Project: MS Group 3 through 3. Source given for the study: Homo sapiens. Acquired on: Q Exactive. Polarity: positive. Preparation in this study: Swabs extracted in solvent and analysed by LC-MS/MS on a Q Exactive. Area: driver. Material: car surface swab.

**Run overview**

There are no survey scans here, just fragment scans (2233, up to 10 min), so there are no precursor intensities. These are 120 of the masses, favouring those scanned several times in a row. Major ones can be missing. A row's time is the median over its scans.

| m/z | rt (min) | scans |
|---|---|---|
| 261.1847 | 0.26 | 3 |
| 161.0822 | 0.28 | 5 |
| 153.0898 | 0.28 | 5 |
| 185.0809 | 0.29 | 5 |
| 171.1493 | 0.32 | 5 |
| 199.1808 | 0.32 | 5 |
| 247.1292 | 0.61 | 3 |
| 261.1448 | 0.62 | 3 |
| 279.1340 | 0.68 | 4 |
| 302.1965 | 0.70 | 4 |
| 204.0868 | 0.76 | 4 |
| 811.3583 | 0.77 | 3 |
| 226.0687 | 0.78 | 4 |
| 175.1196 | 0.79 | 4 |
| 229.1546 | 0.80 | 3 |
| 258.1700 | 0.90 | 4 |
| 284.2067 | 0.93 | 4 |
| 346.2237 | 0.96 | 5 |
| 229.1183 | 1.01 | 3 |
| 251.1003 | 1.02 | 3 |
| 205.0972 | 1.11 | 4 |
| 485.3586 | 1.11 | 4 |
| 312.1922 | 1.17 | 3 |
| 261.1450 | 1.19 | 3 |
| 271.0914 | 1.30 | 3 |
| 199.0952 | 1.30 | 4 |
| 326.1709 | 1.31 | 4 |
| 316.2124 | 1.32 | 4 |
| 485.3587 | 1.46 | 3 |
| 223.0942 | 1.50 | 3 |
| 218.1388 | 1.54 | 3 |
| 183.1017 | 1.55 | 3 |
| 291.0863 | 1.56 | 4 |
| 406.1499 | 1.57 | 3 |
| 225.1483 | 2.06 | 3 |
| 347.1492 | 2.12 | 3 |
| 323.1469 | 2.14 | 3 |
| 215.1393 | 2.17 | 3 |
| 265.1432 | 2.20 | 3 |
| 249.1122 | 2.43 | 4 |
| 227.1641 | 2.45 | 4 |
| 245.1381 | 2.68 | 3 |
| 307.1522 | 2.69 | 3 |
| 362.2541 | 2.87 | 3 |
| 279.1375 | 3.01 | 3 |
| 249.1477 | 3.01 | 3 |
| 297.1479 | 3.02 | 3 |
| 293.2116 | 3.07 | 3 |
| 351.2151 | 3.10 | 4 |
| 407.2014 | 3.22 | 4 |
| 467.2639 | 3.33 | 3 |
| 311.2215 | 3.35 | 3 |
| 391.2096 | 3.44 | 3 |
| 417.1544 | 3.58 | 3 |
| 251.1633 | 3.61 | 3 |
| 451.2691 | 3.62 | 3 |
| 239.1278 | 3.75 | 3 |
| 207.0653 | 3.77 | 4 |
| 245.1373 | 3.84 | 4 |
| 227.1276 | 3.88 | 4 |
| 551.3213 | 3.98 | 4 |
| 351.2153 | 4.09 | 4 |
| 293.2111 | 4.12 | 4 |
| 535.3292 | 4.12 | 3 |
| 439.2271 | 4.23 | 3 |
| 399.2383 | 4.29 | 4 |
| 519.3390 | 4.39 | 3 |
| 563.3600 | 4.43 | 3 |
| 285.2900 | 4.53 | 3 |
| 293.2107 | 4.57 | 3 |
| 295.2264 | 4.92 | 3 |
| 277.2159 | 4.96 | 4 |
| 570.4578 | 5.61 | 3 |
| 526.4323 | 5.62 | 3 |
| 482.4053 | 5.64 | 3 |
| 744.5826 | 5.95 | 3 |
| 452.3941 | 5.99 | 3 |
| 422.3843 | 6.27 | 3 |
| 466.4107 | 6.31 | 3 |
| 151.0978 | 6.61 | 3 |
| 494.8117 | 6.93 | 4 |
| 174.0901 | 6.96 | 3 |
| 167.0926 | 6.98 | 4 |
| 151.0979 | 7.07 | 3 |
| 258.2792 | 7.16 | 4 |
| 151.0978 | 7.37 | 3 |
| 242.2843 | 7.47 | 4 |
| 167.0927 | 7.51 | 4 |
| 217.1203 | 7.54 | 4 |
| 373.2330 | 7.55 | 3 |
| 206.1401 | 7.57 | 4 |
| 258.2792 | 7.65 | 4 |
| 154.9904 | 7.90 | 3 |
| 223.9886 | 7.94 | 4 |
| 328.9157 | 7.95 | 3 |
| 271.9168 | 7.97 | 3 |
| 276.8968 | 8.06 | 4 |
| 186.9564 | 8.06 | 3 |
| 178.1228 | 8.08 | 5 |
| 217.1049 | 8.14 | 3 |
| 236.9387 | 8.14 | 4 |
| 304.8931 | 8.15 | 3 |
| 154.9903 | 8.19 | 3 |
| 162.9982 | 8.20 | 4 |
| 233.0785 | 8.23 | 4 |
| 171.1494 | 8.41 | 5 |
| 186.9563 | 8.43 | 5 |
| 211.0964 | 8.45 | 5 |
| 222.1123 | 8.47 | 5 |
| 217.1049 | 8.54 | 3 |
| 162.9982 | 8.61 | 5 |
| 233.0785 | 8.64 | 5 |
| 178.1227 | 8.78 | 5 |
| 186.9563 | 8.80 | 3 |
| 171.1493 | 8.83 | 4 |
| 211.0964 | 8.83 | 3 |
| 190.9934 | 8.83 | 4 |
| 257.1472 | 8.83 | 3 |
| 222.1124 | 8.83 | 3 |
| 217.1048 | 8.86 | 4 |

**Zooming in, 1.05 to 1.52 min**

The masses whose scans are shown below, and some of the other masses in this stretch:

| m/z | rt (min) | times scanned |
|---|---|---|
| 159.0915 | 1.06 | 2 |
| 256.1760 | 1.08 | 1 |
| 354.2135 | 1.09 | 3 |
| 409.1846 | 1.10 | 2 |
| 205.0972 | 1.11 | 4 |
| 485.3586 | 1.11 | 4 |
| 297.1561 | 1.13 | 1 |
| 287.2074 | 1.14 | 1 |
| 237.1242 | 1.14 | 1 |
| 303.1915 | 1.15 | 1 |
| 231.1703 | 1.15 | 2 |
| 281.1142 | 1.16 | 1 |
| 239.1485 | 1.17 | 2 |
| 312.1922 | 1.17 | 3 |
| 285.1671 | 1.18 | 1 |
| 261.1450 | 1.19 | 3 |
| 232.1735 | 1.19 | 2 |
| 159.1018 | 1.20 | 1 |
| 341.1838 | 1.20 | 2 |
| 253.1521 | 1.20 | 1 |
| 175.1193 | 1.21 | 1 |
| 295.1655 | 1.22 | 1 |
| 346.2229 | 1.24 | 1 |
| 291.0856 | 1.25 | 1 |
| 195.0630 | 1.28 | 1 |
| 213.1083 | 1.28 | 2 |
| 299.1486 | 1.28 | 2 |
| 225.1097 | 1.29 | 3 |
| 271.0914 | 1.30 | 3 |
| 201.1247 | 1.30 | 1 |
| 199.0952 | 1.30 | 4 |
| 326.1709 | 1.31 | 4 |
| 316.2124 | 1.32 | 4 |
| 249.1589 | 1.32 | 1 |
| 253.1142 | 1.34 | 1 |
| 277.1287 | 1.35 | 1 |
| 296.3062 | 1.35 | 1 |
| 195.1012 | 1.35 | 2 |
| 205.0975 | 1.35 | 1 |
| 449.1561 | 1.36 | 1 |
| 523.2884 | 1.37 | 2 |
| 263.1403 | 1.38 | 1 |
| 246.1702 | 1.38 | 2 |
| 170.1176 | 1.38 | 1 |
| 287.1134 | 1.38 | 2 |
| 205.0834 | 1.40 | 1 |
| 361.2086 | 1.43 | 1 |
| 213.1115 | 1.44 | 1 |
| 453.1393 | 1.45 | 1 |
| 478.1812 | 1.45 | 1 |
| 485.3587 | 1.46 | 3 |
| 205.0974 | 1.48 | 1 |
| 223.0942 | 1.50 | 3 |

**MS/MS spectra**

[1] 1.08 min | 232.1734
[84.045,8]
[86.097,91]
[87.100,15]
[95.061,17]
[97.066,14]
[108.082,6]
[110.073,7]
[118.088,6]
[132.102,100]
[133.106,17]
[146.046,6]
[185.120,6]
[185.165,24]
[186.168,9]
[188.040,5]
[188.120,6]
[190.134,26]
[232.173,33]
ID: Ion C11H23N2O3+, likely [M+H]+ of C11H22N2O3; structure open. Likely class: Carboxylic acids and derivatives. What was isolated is the M+1 isotope of that ion.

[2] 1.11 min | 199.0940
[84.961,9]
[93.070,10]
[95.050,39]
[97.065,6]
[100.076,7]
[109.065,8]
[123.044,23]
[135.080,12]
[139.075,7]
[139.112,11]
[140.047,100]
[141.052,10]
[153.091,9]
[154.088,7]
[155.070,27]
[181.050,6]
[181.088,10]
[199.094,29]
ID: The ion is C8H16NaO4+. Another ion of the same compound would help confirm this. Much of the strong signal is not assigned to this ion.

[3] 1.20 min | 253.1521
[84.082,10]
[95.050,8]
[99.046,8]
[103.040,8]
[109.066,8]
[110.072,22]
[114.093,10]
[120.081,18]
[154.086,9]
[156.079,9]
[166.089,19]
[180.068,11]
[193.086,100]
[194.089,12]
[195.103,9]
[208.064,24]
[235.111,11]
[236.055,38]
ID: No confident match or formula.

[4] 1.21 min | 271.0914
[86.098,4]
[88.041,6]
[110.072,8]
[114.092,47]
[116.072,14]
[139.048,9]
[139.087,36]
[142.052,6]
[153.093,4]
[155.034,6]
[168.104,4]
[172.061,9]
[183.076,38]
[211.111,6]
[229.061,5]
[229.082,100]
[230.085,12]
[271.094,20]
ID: Losses from the precursor: C2H2O to 229.082. [M+Na]+ of C9H16N2O6; a weak lead is Tetrahydrouridine, O=C1NC(O)CCN1C1OC(CO)C(O)C1O or something close to it. This scan alone may not settle the call.
Chance of each structure for C9H16N2O6 [M+Na]+:
- Tetrahydrouridine, O=C1NC(O)CCN1C1OC(CO)C(O)C1O (0.35)
- none of these (0.65)

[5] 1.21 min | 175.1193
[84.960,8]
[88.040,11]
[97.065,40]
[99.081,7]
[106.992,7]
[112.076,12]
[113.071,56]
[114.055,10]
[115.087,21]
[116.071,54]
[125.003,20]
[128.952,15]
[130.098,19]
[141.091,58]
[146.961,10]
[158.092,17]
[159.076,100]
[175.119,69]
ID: Losses from the precursor: NH3 to 158.092, CH3NO to 130.098. Ion C6H15N4O2+, likely [M+H]+ of C6H14N4O2; structure open.

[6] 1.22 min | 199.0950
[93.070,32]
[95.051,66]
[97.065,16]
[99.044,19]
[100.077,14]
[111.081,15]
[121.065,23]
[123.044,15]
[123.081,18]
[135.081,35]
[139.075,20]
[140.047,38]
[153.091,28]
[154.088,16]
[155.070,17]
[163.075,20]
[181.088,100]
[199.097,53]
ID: Losses from the precursor: 2 H2O to 163.075. By mass alone: 135.081 C9H11O+, 121.065 C8H9O+, 99.044 C5H7O2+, 97.065 C6H9O+, 93.070 C7H9+.

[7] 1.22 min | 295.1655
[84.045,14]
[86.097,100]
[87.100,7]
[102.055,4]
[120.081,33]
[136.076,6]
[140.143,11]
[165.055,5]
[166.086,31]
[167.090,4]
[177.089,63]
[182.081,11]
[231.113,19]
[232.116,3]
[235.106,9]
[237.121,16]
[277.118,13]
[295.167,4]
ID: [M+H]+ of C15H22N2O4; a weak lead is H-Leu-Tyr-OH, CC(C)CC(N)C(=O)NC(Cc1ccc(O)cc1)C(=O)O or something close to it. Likely class: Carboxylic acids and derivatives.

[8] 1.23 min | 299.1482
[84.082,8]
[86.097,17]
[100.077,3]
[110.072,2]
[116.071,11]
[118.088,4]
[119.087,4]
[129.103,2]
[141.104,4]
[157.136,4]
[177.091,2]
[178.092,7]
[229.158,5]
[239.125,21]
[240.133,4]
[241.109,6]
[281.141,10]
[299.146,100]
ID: By mass alone: 116.071 C5H10NO2+, 86.097 C5H12N+. Commonly read as 86.097 (leucine or isoleucine immonium), though other structures fit.

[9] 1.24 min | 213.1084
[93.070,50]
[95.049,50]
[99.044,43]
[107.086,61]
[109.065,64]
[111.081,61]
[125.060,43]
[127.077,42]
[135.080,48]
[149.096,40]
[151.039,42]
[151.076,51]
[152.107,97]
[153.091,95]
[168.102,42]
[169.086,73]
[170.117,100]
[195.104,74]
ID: No annotation.

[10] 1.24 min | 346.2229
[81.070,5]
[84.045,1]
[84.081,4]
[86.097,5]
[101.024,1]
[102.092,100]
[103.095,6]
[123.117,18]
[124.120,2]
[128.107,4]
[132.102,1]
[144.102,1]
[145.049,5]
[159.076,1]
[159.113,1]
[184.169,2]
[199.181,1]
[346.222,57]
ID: Ion C17H32NO6+, likely [M+H]+ of C17H31NO6; structure open.
Chance of each structure for C17H31NO6 [M+H]+:
- CC1(C)CC(OC(=O)CCC(=O)OCCO)CC(C)(C)N1CCO (in silico) (0.16)
- CC1(C)CC(OCCOC(=O)CCC(=O)O)CC(C)(C)N1CCO (in silico) (0.05)
- none of these (0.79)

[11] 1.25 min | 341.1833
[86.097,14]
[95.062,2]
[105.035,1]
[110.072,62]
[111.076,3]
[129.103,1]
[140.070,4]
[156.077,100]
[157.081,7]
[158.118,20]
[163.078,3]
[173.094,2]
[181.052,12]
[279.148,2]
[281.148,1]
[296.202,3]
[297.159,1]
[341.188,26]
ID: By mass alone: 156.077 C6H10N3O2+, 86.097 C5H12N+. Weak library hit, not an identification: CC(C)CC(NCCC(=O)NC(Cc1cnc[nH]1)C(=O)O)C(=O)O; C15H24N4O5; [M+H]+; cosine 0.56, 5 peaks.

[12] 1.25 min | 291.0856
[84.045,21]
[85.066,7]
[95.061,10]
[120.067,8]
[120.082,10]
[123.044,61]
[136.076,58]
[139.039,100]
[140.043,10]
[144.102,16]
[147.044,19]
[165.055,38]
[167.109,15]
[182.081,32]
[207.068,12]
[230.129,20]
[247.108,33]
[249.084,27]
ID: By mass alone: 136.076 C8H10NO+, 123.044 C7H7O2+, 95.061 C5H7N2+, 84.045 C4H6NO+. Commonly read as 136.076 (tyrosine immonium), 84.045 (glutamate or glutamine fragment), though other structures fit.

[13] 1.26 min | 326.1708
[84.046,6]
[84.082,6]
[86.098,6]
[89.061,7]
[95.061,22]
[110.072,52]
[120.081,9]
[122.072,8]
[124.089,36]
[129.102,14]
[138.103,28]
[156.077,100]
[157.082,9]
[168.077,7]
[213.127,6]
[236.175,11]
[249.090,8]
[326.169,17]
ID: Ion C15H24N3O5+, likely [M+H]+ of C15H23N3O5; structure open. Likely class: Carboxylic acids and derivatives.
Chance of each structure for C15H23N3O5 [M+H]+:
- O=C(O)CCCCCCCC(=O)NC(Cc1cnc[nH]1)C(=O)O (in silico) (0.13)
- none of these (0.87)

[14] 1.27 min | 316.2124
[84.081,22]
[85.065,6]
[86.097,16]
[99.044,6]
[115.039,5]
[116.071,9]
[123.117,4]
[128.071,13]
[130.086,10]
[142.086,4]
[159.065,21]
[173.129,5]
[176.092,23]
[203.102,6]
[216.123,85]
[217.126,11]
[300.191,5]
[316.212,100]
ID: [M+H]+ of C16H29NO5; best candidate, uncertain: COC(=O)CCC(=O)OCCN1C(C)(C)CC(O)CC1(C)C.
Chance of each structure for C16H29NO5 [M+H]+:
- COC(=O)CCC(=O)OCCN1C(C)(C)CC(O)CC1(C)C (0.60)
- C=C(CC(=O)OC)OOCCN1C(C)(C)CC(O)CC1(C)C (0.06)
- COC(=O)CCC(=O)OCCN1C(C)(C)CCC(O)C1(C)C (0.03)
- none of these (0.31)

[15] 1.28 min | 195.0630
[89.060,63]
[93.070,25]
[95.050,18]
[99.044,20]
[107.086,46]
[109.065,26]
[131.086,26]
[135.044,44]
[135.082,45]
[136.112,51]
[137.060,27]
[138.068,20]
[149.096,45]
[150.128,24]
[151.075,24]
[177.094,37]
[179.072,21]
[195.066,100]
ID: By mass alone: 109.065 C7H9O+, 99.044 C5H7O2+, 95.050 C6H7O+, 93.070 C7H9+, 89.060 C4H9O2+. Commonly read as 89.060 (polyethylene glycol unit), though other structures fit.

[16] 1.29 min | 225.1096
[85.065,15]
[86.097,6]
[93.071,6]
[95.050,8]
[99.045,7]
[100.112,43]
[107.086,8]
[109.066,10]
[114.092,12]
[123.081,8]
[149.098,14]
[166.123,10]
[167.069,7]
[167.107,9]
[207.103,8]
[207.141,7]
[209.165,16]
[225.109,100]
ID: By mass alone: 114.092 C6H12NO+, 99.045 C5H7O2+, 85.065 C5H9O+.

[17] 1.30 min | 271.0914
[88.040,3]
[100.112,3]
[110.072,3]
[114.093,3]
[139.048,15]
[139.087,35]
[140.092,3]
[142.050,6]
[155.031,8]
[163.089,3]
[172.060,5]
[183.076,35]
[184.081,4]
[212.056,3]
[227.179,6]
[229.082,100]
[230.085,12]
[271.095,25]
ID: Losses from the precursor: C2H2O to 229.082. [M+Na]+ of C9H16N2O6; best candidate, uncertain: Tetrahydrouridine, O=C1NC(O)CCN1C1OC(CO)C(O)C1O. This scan alone may not settle the call.
Chance of each structure for C9H16N2O6 [M+Na]+:
- Tetrahydrouridine, O=C1NC(O)CCN1C1OC(CO)C(O)C1O (0.57)
- none of these (0.43)

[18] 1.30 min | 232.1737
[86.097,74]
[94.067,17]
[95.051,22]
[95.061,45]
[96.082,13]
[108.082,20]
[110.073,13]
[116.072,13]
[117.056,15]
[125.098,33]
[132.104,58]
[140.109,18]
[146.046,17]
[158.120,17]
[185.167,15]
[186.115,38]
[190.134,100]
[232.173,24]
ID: Tentative composition C11H23N2O3+. What was isolated is the M+1 isotope of that ion.

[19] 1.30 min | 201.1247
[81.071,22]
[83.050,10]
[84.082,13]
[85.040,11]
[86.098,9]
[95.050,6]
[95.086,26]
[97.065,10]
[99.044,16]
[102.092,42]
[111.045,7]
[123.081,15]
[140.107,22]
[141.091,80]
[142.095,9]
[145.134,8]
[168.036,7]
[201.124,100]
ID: Tentative composition C9H17N2O3+.

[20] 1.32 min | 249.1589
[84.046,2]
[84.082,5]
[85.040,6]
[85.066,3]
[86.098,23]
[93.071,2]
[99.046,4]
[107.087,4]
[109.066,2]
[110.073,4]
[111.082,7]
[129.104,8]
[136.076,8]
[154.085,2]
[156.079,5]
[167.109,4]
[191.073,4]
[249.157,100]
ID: Tentative composition C12H22N2NaO2+. This scan alone may not settle the call.

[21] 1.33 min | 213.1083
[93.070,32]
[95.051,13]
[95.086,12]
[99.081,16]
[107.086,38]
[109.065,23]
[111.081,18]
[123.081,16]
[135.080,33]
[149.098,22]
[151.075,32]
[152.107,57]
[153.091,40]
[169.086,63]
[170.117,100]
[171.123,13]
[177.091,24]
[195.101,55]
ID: By mass alone: 99.081 C6H11O+.

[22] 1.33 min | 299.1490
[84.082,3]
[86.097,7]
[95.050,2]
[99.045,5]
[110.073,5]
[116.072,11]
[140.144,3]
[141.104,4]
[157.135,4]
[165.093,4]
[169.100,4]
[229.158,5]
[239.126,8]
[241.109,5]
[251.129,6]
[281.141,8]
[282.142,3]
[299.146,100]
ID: By mass alone: 140.144 C9H18N+, 86.097 C5H12N+, 84.082 C5H10N+. Commonly read as 86.097 (leucine or isoleucine immonium), 84.082 (lysine or pipecolate immonium), though other structures fit.

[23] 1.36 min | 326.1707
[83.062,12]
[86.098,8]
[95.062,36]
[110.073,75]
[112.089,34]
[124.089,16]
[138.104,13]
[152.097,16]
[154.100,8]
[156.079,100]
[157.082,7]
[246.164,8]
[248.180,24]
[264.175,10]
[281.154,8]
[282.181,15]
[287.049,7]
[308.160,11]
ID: Losses from the precursor: H2O to 308.160, CO2 to 282.181.

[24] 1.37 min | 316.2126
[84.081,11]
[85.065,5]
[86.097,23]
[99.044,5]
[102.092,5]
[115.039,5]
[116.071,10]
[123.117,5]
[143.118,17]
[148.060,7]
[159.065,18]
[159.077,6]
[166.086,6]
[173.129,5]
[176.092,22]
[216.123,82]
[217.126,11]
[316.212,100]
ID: Ion C16H30NO5+, likely [M+H]+ of C16H29NO5; structure open.

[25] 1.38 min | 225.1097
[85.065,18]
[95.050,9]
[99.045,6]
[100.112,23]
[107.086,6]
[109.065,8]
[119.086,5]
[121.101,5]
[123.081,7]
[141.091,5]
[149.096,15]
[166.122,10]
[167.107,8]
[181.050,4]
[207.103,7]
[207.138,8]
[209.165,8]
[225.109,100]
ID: By mass alone: 99.045 C5H7O2+, 85.065 C5H9O+.

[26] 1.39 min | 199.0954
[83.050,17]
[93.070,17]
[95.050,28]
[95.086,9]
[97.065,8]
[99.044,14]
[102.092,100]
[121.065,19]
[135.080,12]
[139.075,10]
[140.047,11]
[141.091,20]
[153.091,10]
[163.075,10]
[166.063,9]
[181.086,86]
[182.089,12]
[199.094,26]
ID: Losses from the precursor: H2O to 181.086, CH2O2 to 153.091, C2H4O2 to 139.075, CH2O2 + H2O to 135.080. Ion C10H15O4+, likely [M+H]+ of C10H14O4; structure open.

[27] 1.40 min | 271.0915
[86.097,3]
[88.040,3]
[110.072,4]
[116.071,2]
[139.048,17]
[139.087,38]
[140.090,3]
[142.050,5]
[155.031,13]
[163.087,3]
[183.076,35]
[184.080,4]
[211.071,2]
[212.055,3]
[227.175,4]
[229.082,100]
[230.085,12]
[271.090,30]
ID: Losses from the precursor: C2H2O to 229.082. [M+Na]+ of C9H16N2O6; best candidate, uncertain: Tetrahydrouridine, O=C1NC(O)CCN1C1OC(CO)C(O)C1O. This scan alone may not settle the call.
Chance of each structure for C9H16N2O6 [M+Na]+:
- Tetrahydrouridine, O=C1NC(O)CCN1C1OC(CO)C(O)C1O (0.53)
- none of these (0.47)

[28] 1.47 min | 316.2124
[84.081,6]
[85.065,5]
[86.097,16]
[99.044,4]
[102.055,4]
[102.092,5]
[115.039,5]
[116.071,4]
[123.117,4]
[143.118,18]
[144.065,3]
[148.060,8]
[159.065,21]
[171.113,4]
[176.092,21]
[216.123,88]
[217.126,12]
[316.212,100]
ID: [M+H]+ of C16H29NO5; best candidate, uncertain: COC(=O)CCC(=O)OCCN1C(C)(C)CC(O)CC1(C)C.
Chance of each structure for C16H29NO5 [M+H]+:
- COC(=O)CCC(=O)OCCN1C(C)(C)CC(O)CC1(C)C (0.62)
- C=C(CC(=O)OC)OOCCN1C(C)(C)CC(O)CC1(C)C (0.06)
- COC(=O)CCC(=O)OCCN1C(C)(C)CCC(O)C1(C)C (0.03)
- none of these (0.29)

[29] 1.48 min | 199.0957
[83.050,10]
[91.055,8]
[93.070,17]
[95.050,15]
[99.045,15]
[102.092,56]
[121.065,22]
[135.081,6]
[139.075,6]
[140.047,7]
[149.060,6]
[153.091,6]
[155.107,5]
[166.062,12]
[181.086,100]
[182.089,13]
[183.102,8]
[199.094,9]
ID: Losses from the precursor: H2O to 181.086. Ion C10H15O4+, likely [M+H]+ of C10H14O4; structure open.

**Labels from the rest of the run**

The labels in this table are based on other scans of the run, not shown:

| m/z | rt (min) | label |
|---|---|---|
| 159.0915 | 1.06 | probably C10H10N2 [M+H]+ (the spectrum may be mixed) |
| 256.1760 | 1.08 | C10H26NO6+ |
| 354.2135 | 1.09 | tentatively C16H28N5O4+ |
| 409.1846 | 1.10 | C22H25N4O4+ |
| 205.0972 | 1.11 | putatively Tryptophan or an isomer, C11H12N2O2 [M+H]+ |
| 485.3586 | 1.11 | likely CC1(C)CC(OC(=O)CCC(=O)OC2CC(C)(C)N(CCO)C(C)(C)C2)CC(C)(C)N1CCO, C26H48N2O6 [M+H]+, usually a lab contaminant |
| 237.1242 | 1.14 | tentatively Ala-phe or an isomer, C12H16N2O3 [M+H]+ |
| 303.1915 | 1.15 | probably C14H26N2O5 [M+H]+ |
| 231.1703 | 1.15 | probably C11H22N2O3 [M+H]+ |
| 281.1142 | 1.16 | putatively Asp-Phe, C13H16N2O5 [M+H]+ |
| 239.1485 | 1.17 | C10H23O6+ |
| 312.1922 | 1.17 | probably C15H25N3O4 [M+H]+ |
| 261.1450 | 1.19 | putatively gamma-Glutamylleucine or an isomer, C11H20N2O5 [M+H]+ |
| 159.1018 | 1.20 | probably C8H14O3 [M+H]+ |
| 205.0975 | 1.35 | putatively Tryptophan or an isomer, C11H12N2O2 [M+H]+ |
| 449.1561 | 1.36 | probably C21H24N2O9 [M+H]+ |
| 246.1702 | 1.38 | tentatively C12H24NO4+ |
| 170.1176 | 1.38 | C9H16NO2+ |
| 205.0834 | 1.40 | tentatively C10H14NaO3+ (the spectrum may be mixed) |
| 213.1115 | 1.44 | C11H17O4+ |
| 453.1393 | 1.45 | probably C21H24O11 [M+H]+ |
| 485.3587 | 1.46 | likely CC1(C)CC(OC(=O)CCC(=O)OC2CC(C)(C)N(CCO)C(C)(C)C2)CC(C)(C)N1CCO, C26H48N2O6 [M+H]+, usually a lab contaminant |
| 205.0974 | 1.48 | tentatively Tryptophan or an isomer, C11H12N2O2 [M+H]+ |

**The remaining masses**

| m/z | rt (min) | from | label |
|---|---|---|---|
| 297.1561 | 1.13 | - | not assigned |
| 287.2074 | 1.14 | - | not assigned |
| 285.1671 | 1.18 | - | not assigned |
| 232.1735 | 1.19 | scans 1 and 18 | perhaps an isotope peak of C11H23N2O3+ |
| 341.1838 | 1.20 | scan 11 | not assigned |
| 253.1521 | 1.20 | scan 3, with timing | probably [M+Na]+ of the molecule that gives 231.1703 (C11H22N2O3) |
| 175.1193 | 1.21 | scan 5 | probably C6H14N4O2 [M+H]+ |
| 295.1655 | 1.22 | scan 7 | tentatively H-Leu-Tyr-OH or an isomer, C15H22N2O4 [M+H]+ |
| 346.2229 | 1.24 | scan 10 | probably C17H31NO6 [M+H]+ |
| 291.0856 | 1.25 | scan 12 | not assigned |
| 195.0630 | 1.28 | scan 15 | not assigned |
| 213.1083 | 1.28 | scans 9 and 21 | not assigned |
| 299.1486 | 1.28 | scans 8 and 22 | not assigned |
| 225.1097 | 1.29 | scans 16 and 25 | not assigned |
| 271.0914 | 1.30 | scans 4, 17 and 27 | tentatively Tetrahydrouridine or an isomer, C9H16N2O6 [M+Na]+ |
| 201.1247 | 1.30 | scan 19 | tentatively C9H17N2O3+ |
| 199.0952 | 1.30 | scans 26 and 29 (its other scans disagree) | probably C10H14O4 [M+H]+ |
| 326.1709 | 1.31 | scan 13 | probably C15H23N3O5 [M+H]+ |
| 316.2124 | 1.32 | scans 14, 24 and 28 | tentatively COC(=O)CCC(=O)OCCN1C(C)(C)CC(O)CC1(C)C, C16H29NO5 [M+H]+, usually a lab contaminant |
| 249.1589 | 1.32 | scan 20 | tentatively C12H22N2NaO2+ |
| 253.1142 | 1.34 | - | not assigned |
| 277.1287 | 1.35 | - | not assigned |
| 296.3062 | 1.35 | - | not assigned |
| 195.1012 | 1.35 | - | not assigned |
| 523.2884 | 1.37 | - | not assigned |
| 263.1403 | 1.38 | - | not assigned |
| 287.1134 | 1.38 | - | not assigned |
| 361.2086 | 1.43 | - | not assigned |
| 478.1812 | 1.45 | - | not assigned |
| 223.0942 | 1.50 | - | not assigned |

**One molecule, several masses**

- At 1.15 min, 2 masses probably come from one molecule, C11H22N2O3: 231.1703 [M+H]+ and 253.1521 [M+Na]+.